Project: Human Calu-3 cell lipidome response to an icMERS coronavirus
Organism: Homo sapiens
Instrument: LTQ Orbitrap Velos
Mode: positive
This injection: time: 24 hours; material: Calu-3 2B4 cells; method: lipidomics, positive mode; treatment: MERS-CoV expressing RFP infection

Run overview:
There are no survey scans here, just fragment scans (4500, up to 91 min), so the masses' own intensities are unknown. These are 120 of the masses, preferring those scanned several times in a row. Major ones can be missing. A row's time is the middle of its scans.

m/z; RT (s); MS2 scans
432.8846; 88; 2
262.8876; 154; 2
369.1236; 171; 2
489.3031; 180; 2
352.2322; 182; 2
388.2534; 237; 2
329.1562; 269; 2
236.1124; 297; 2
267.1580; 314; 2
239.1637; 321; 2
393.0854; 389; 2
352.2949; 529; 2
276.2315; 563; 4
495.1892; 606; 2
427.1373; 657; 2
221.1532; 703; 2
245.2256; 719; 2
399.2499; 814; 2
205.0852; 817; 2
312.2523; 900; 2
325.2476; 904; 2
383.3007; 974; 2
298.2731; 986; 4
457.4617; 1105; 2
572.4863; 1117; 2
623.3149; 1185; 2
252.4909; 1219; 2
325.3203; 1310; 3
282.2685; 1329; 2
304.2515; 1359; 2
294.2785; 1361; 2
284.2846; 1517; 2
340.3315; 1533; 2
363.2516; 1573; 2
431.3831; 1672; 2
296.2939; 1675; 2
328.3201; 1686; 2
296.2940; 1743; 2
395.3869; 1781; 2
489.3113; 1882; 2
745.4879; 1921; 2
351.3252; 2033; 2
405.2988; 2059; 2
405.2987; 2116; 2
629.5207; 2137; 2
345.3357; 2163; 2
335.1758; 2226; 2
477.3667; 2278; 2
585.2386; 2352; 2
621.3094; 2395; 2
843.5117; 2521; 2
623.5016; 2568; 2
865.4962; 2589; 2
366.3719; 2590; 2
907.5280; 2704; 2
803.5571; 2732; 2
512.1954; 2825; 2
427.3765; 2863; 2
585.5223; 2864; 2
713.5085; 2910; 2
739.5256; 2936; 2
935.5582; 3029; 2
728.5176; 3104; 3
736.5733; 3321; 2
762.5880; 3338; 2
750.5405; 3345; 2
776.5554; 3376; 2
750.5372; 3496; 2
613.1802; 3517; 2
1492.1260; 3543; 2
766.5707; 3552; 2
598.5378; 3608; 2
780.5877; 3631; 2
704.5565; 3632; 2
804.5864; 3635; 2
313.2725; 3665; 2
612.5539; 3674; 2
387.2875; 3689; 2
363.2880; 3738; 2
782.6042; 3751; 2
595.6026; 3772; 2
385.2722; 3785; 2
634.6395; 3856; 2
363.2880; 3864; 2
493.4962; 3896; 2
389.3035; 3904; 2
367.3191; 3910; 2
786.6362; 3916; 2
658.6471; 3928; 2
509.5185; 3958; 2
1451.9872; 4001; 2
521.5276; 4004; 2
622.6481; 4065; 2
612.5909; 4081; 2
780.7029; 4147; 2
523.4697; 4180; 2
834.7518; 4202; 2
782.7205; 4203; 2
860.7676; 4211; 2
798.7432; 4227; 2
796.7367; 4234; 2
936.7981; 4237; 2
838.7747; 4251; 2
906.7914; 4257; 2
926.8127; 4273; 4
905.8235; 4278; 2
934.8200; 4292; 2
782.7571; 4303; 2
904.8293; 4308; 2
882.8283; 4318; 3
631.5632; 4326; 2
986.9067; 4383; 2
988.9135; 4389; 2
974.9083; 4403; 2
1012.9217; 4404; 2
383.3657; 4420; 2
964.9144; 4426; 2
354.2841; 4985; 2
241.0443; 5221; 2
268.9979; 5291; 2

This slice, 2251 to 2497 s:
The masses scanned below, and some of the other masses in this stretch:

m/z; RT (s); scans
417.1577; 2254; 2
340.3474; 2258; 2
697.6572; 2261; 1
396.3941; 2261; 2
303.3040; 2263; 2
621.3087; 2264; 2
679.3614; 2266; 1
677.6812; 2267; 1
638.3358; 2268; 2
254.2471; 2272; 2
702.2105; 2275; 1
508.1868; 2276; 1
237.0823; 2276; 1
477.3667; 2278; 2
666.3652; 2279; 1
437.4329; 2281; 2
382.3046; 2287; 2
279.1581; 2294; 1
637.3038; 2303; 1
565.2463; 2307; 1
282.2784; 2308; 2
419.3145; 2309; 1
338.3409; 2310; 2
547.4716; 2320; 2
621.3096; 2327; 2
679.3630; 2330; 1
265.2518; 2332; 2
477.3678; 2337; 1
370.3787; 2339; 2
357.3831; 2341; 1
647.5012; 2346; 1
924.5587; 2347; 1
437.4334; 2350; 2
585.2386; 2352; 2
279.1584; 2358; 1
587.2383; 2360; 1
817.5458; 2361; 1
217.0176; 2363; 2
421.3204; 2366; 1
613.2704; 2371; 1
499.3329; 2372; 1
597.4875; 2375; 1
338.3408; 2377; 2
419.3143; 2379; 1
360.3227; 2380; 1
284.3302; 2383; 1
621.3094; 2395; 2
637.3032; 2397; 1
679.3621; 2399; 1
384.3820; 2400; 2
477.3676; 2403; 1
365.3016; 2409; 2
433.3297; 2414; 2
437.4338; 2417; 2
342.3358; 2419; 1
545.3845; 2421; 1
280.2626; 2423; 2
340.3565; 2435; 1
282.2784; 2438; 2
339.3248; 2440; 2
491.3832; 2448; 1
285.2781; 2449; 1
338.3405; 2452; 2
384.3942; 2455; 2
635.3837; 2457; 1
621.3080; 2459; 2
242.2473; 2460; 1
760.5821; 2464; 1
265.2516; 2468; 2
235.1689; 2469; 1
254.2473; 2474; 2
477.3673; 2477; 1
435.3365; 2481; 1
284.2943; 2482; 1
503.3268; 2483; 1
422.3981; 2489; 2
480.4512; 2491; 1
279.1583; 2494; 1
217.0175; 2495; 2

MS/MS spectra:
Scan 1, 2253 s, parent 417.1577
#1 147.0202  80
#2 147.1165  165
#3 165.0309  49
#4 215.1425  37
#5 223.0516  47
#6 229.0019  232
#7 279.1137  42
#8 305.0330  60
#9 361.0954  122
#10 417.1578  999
C19H31O6P2+; most likely C19H30O6P2 as [M+H]+. No structure assigned.
Chance of each structure for C19H30O6P2 [M+H]+: CC(C)(C)c1ccc(OP2OCC3(COP(O)OC3)CO2)c(C(C)(C)C)c1 (56%); not listed (44%)
Fragment ions: 147.0202 = C5H8O3P+; 147.1165 = C11H15+; 215.1425 = C15H19O+; 223.0516 = C11H12O3P+; 229.0019 = C5H11O6P2+; 279.1137 = C15H20O3P+; 305.0330 = C11H15O6P2+; 361.0954 = C15H23O6P2+ (C4H8 lost); 417.1578 = C19H31O6P2+ precursor

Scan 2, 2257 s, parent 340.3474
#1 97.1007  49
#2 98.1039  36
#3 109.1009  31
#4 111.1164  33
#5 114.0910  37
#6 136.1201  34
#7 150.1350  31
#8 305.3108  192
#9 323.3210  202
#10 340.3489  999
Mass differences fit NH3 to 323.3210, H2O + NH3 to 305.3108. By mass alone: 114.0910 C6H12NO+, 111.1164 C8H15+, 109.1009 C8H13+, 97.1007 C7H13+. No formula scored well. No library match.

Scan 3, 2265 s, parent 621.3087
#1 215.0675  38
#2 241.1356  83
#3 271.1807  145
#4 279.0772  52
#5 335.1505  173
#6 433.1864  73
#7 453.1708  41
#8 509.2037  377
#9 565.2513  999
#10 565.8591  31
Composition C33H51O7P2+; not identified further. A better scan would help confirm this.

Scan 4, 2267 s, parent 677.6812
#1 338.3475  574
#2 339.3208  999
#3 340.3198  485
Best ion formula, uncertain: C44H87N2O2+. The selected precursor is its M+2 isotope peak.

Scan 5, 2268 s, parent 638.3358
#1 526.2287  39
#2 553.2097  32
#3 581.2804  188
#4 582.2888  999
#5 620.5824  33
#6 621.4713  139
Best ion formula, uncertain: C33H54NO7P2+. This ion alone may not settle the call.

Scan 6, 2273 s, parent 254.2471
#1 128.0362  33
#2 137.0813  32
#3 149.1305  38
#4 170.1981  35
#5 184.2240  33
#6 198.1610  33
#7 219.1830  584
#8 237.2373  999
Composition C16H32NO+; not identified further. A better scan would help confirm this. Much of the strong signal is not assigned to this ion.

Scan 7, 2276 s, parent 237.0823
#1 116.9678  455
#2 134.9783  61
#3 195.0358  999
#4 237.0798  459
Likely inorganic or metal-containing ion.

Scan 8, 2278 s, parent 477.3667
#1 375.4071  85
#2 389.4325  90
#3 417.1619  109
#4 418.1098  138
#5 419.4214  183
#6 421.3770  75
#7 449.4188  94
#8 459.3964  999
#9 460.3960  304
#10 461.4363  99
Best ion formula, uncertain: C28H49N2O4+. A better scan would help confirm this.

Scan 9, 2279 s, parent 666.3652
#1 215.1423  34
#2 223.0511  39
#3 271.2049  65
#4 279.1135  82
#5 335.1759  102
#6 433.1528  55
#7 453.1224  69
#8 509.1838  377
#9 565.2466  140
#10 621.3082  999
Mass differences fit C2H7N to 621.3082. Tentative formulas, best first: C29H57NNaO14+ 0.22. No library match.

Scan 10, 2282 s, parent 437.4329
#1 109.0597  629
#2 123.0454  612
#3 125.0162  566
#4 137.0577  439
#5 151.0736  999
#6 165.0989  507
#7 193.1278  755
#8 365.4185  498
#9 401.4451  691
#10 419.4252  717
Composition C29H57O2+; not identified further. A better scan would help confirm this. Much of the strong signal is not assigned to this ion.

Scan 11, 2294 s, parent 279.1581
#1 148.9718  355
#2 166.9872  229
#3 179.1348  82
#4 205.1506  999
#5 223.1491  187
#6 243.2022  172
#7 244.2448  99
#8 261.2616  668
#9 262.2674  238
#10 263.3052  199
Best ion formula, uncertain: C16H23O4+. Much of the strong signal is not assigned to this ion.

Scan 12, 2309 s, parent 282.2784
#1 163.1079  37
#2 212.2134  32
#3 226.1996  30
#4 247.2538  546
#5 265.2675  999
Composition C18H36NO+; not identified further. A better scan would help confirm this. Much of the strong signal is not assigned to this ion.

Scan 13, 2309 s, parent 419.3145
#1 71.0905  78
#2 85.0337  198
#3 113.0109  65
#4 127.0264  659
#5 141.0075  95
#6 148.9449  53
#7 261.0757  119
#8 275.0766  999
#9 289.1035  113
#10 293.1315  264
Best ion formula, uncertain: C26H43O4+. A better scan would help confirm this. Much of the strong signal is not assigned to this ion.

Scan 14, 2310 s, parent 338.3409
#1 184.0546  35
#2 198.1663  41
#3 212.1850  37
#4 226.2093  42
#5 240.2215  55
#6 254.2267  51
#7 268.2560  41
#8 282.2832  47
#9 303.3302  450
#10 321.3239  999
Composition C22H44NO+; not identified further. A better scan would help confirm this. Much of the strong signal is not assigned to this ion.

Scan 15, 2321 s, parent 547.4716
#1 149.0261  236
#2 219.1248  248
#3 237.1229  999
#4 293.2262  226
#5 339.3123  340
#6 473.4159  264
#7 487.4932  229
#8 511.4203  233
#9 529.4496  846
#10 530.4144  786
Composition C35H63O4+; not identified further. A better scan would help confirm this.

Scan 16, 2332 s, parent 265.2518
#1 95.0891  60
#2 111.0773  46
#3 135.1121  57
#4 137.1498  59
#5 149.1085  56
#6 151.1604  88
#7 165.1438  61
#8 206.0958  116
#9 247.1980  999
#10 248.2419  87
Composition C18H33O+; not identified further. A better scan would help confirm this. Much of the strong signal is not assigned to this ion.

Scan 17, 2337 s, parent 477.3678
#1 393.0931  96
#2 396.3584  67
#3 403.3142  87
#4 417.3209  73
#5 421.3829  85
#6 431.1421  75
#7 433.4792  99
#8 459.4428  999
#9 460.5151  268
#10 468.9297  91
Best ion formula, uncertain: C28H49N2O4+. A better scan would help confirm this.

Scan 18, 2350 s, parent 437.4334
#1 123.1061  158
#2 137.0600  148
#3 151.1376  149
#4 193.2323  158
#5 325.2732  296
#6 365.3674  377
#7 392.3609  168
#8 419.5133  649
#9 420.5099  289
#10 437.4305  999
By mass alone: 137.0600 C8H9O2+. No formula scored well. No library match.

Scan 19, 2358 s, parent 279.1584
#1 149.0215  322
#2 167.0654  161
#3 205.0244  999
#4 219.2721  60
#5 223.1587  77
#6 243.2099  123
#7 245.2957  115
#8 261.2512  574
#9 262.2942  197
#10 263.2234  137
Composition C16H23O4+; not identified further. A better scan would help confirm this. Much of the strong signal is not assigned to this ion.

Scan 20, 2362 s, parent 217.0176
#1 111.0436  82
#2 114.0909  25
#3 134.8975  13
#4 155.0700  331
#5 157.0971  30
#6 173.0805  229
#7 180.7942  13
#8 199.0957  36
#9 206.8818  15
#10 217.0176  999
By mass alone: 111.0436 C6H7O2+. No formula scored well. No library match.

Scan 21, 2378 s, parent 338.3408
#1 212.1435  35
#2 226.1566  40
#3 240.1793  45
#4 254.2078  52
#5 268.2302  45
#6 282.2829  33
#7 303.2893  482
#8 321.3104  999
Composition C22H44NO+; not identified further. A better scan would help confirm this.

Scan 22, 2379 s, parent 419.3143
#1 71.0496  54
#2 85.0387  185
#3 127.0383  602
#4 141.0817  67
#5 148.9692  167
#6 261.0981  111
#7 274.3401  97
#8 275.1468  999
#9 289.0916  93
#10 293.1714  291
Best ion formula, uncertain: C26H43O4+. A better scan would help confirm this. Much of the strong signal is not assigned to this ion.

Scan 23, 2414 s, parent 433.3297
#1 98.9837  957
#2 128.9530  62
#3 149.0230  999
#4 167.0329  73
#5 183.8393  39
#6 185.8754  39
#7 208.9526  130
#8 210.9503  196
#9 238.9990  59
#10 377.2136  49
Best ion formula, uncertain: C27H45O4+.

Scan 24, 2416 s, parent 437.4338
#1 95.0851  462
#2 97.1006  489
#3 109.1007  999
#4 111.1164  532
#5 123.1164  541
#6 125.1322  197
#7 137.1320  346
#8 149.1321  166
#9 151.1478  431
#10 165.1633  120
C29H57O2+; most likely C29H56O2 as [M+H]+. No structure assigned.
Fragment ions: 95.0851 = C7H11+; 97.1006 = C7H13+; 109.1007 = C8H13+; 111.1164 = C8H15+; 123.1164 = C9H15+; 125.1322 = C9H17+; 137.1320 = C10H17+; 149.1321 = C11H17+; 151.1478 = C11H19+; 165.1633 = C12H21+

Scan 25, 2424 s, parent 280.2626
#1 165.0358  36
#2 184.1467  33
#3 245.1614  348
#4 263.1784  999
Best ion formula, uncertain: C18H34NO+. Much of the strong signal is not assigned to this ion.

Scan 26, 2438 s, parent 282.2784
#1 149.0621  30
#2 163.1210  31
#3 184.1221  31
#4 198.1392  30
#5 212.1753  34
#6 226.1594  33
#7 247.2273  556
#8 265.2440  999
Best ion formula, uncertain: C18H36NO+. Much of the strong signal is not assigned to this ion.

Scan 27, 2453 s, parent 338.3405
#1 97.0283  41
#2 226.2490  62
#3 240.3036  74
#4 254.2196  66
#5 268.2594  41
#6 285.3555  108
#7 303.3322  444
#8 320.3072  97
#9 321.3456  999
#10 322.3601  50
Composition C22H44NO+; not identified further. A better scan would help confirm this. Much of the strong signal is not assigned to this ion.

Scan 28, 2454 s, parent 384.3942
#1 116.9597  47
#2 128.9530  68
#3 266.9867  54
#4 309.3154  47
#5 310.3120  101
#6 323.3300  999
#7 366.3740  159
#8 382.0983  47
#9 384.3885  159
Tentative formulas, best first: C23H50N3O+ 0.15. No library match.

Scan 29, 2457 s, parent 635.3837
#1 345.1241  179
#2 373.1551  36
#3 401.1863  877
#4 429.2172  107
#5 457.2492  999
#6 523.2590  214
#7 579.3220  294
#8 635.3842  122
Mass differences fit C4H8 to 579.3220. Tentative formulas, best first: C39H56O5P+ 0.48. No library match.

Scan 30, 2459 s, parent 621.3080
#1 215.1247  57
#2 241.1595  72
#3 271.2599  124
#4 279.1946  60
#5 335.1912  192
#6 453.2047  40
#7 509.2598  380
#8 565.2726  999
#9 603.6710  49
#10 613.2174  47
Composition C33H51O7P2+; not identified further. A better scan would help confirm this. Much of the strong signal is not assigned to this ion.

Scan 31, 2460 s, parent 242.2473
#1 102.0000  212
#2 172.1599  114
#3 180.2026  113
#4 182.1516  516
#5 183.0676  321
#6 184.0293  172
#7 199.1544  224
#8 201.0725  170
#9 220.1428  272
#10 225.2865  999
Best ion formula, uncertain: C15H32NO+. A better scan would help confirm this.

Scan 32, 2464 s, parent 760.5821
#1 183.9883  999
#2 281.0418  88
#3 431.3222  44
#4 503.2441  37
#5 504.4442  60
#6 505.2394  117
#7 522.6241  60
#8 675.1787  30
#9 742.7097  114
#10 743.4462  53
Best ion formula, uncertain: C42H83NO8P+. A better scan would help confirm this.

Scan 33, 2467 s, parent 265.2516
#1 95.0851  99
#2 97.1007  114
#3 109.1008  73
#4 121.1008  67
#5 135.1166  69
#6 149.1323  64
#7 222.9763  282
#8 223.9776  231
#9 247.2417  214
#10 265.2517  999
Composition C18H33O+; not identified further. Class: Fatty Acyls.
Fragment ions: 95.0851 = C7H11+; 97.1007 = C7H13+; 109.1008 = C8H13+; 121.1008 = C9H13+; 135.1166 = C10H15+; 149.1323 = C11H17+; 247.2417 = C18H31+ (H2O lost); 265.2517 = C18H33O+ precursor

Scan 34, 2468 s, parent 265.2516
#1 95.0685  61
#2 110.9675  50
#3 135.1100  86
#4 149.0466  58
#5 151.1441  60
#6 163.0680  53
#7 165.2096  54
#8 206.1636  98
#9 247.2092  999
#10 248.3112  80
Composition C18H33O+; not identified further. A better scan would help confirm this. Much of the strong signal is not assigned to this ion.

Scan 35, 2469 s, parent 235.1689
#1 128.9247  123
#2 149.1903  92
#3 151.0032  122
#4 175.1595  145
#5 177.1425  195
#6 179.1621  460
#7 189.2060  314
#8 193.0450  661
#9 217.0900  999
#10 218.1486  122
Best ion formula, uncertain: C15H23O2+. A better scan would help confirm this. Much of the strong signal is not assigned to this ion.

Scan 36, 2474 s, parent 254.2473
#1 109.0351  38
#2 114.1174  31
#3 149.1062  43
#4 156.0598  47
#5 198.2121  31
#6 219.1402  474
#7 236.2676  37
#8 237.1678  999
Composition C16H32NO+; not identified further. A better scan would help confirm this. Much of the strong signal is not assigned to this ion.

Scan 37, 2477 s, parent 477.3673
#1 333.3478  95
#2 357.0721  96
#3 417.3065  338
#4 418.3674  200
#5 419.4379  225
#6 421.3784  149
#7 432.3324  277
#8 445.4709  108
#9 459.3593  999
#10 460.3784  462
Best ion formula, uncertain: C28H49N2O4+.

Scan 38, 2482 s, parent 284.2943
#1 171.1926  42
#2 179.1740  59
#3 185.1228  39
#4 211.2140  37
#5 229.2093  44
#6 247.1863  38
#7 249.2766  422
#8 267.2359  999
Best ion formula, uncertain: C18H38NO+.

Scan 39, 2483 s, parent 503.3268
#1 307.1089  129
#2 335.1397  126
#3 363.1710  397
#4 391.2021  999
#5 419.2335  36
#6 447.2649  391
[M+H]+ of C30H47O4P; best candidate, uncertain: bis(2,4-ditert-butylphenyl) ethyl phosphate, CCOP(=O)(Oc1ccc(C(C)(C)C)cc1C(C)(C)C)Oc1ccc(C(C)(C)C)cc1C(C)(C)C. Class: Organic phosphoric acids and derivatives.
Chance of each structure for C30H47O4P [M+H]+: bis(2,4-ditert-butylphenyl) ethyl phosphate, CCOP(=O)(Oc1ccc(C(C)(C)C)cc1C(C)(C)C)Oc1ccc(C(C)(C)C)cc1C(C)(C)C (65%); not listed (35%)
Fragment ions: 307.1089 = C16H20O4P+; 335.1397 = C18H24O4P+; 363.1710 = C20H28O4P+; 391.2021 = C22H32O4P+; 447.2649 = C26H40O4P+ (C4H8 lost)

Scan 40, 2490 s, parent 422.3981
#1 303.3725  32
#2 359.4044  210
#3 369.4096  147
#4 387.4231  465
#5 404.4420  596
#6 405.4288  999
Best ion formula, uncertain: C27H52NO2+. A better scan would help confirm this. Much of the strong signal is not assigned to this ion.

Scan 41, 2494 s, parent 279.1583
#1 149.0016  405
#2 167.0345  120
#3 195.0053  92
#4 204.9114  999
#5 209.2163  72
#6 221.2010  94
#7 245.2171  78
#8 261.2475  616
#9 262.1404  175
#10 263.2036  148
Composition C16H23O4+; not identified further. A better scan would help confirm this. Much of the strong signal is not assigned to this ion.

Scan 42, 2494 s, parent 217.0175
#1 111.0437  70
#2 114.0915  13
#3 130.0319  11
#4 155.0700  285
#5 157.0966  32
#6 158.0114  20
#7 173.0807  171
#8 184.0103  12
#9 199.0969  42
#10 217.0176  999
By mass alone: 111.0437 C6H7O2+. No formula scored well. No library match.

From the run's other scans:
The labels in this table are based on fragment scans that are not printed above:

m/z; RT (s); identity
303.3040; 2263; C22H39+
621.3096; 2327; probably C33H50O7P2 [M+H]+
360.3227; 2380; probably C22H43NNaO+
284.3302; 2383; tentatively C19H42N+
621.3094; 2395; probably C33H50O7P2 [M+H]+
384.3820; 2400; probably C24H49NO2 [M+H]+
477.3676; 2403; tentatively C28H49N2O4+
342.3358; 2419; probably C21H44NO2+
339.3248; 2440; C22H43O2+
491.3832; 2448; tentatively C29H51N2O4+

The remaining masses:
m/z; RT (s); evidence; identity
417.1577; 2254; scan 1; probably C19H30O6P2 [M+H]+
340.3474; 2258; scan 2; unknown
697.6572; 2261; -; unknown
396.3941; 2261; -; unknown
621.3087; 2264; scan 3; probably C33H51O7P2+
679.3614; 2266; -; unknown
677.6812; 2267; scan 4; perhaps an isotope peak of C44H87N2O2+
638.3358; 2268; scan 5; tentatively C33H54NO7P2+
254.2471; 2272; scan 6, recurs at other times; probably C16H32NO+ (the spectrum may be mixed) (perhaps background, or a peak's tail)
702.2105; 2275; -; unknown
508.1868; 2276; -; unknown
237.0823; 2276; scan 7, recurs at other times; probably an inorganic or metal-containing ion (perhaps background, or a peak's tail)
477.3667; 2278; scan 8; tentatively C28H49N2O4+
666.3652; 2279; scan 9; unknown
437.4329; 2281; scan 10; probably C29H57O2+ (the spectrum may be mixed)
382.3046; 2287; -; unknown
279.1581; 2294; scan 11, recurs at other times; tentatively C16H23O4+ (the spectrum may be mixed) (perhaps background, or a peak's tail)
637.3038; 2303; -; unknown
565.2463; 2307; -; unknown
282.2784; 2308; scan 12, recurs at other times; probably C18H36NO+ (the spectrum may be mixed) (perhaps background, or a peak's tail)
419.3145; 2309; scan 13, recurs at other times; tentatively C26H43O4+ (the spectrum may be mixed) (perhaps background, or a peak's tail)
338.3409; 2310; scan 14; probably C22H44NO+ (the spectrum may be mixed)
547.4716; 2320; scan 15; probably C35H63O4+
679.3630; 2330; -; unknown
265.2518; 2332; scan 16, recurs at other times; probably C18H33O+ (the spectrum may be mixed) (perhaps background, or a peak's tail)
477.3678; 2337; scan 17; tentatively C28H49N2O4+
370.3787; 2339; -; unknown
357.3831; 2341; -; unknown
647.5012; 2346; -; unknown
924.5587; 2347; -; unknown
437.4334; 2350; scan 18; unknown
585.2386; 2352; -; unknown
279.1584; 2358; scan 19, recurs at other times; probably C16H23O4+ (the spectrum may be mixed) (perhaps background, or a peak's tail)
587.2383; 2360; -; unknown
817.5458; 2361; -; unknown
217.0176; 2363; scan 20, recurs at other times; unknown (perhaps background, or a peak's tail)
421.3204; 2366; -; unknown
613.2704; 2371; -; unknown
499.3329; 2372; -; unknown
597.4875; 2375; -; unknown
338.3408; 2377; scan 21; probably C22H44NO+
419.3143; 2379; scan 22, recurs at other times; tentatively C26H43O4+ (the spectrum may be mixed) (perhaps background, or a peak's tail)
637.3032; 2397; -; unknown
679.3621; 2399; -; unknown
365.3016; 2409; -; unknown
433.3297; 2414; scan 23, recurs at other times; tentatively C27H45O4+ (perhaps background, or a peak's tail)
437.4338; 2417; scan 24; probably C29H56O2 [M+H]+
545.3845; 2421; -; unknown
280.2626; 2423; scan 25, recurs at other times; tentatively C18H34NO+ (the spectrum may be mixed) (perhaps background, or a peak's tail)
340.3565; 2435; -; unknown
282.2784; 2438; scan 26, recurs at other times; tentatively C18H36NO+ (the spectrum may be mixed) (perhaps background, or a peak's tail)
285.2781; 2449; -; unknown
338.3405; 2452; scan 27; probably C22H44NO+ (the spectrum may be mixed)
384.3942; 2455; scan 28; unknown
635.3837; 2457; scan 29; unknown
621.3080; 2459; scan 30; probably C33H51O7P2+ (the spectrum may be mixed)
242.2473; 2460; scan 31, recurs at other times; tentatively C15H32NO+ (perhaps background, or a peak's tail)
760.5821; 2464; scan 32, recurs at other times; tentatively C42H83NO8P+ (perhaps background, or a peak's tail)
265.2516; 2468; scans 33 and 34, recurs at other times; C18H33O+ (perhaps background, or a peak's tail)
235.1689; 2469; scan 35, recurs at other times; tentatively C15H23O2+ (the spectrum may be mixed) (perhaps background, or a peak's tail)
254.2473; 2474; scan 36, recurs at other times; probably C16H32NO+ (the spectrum may be mixed) (perhaps background, or a peak's tail)
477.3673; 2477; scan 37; tentatively C28H49N2O4+
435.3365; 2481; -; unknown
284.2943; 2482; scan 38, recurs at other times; tentatively C18H38NO+ (perhaps background, or a peak's tail)
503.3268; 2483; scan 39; tentatively bis(2,4-ditert-butylphenyl) ethyl phosphate, C30H47O4P [M+H]+, usually a lab contaminant
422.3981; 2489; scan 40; tentatively C27H52NO2+ (the spectrum may be mixed)
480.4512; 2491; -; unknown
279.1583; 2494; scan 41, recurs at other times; probably C16H23O4+ (the spectrum may be mixed) (perhaps background, or a peak's tail)
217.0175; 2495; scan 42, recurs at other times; unknown (perhaps background, or a peak's tail)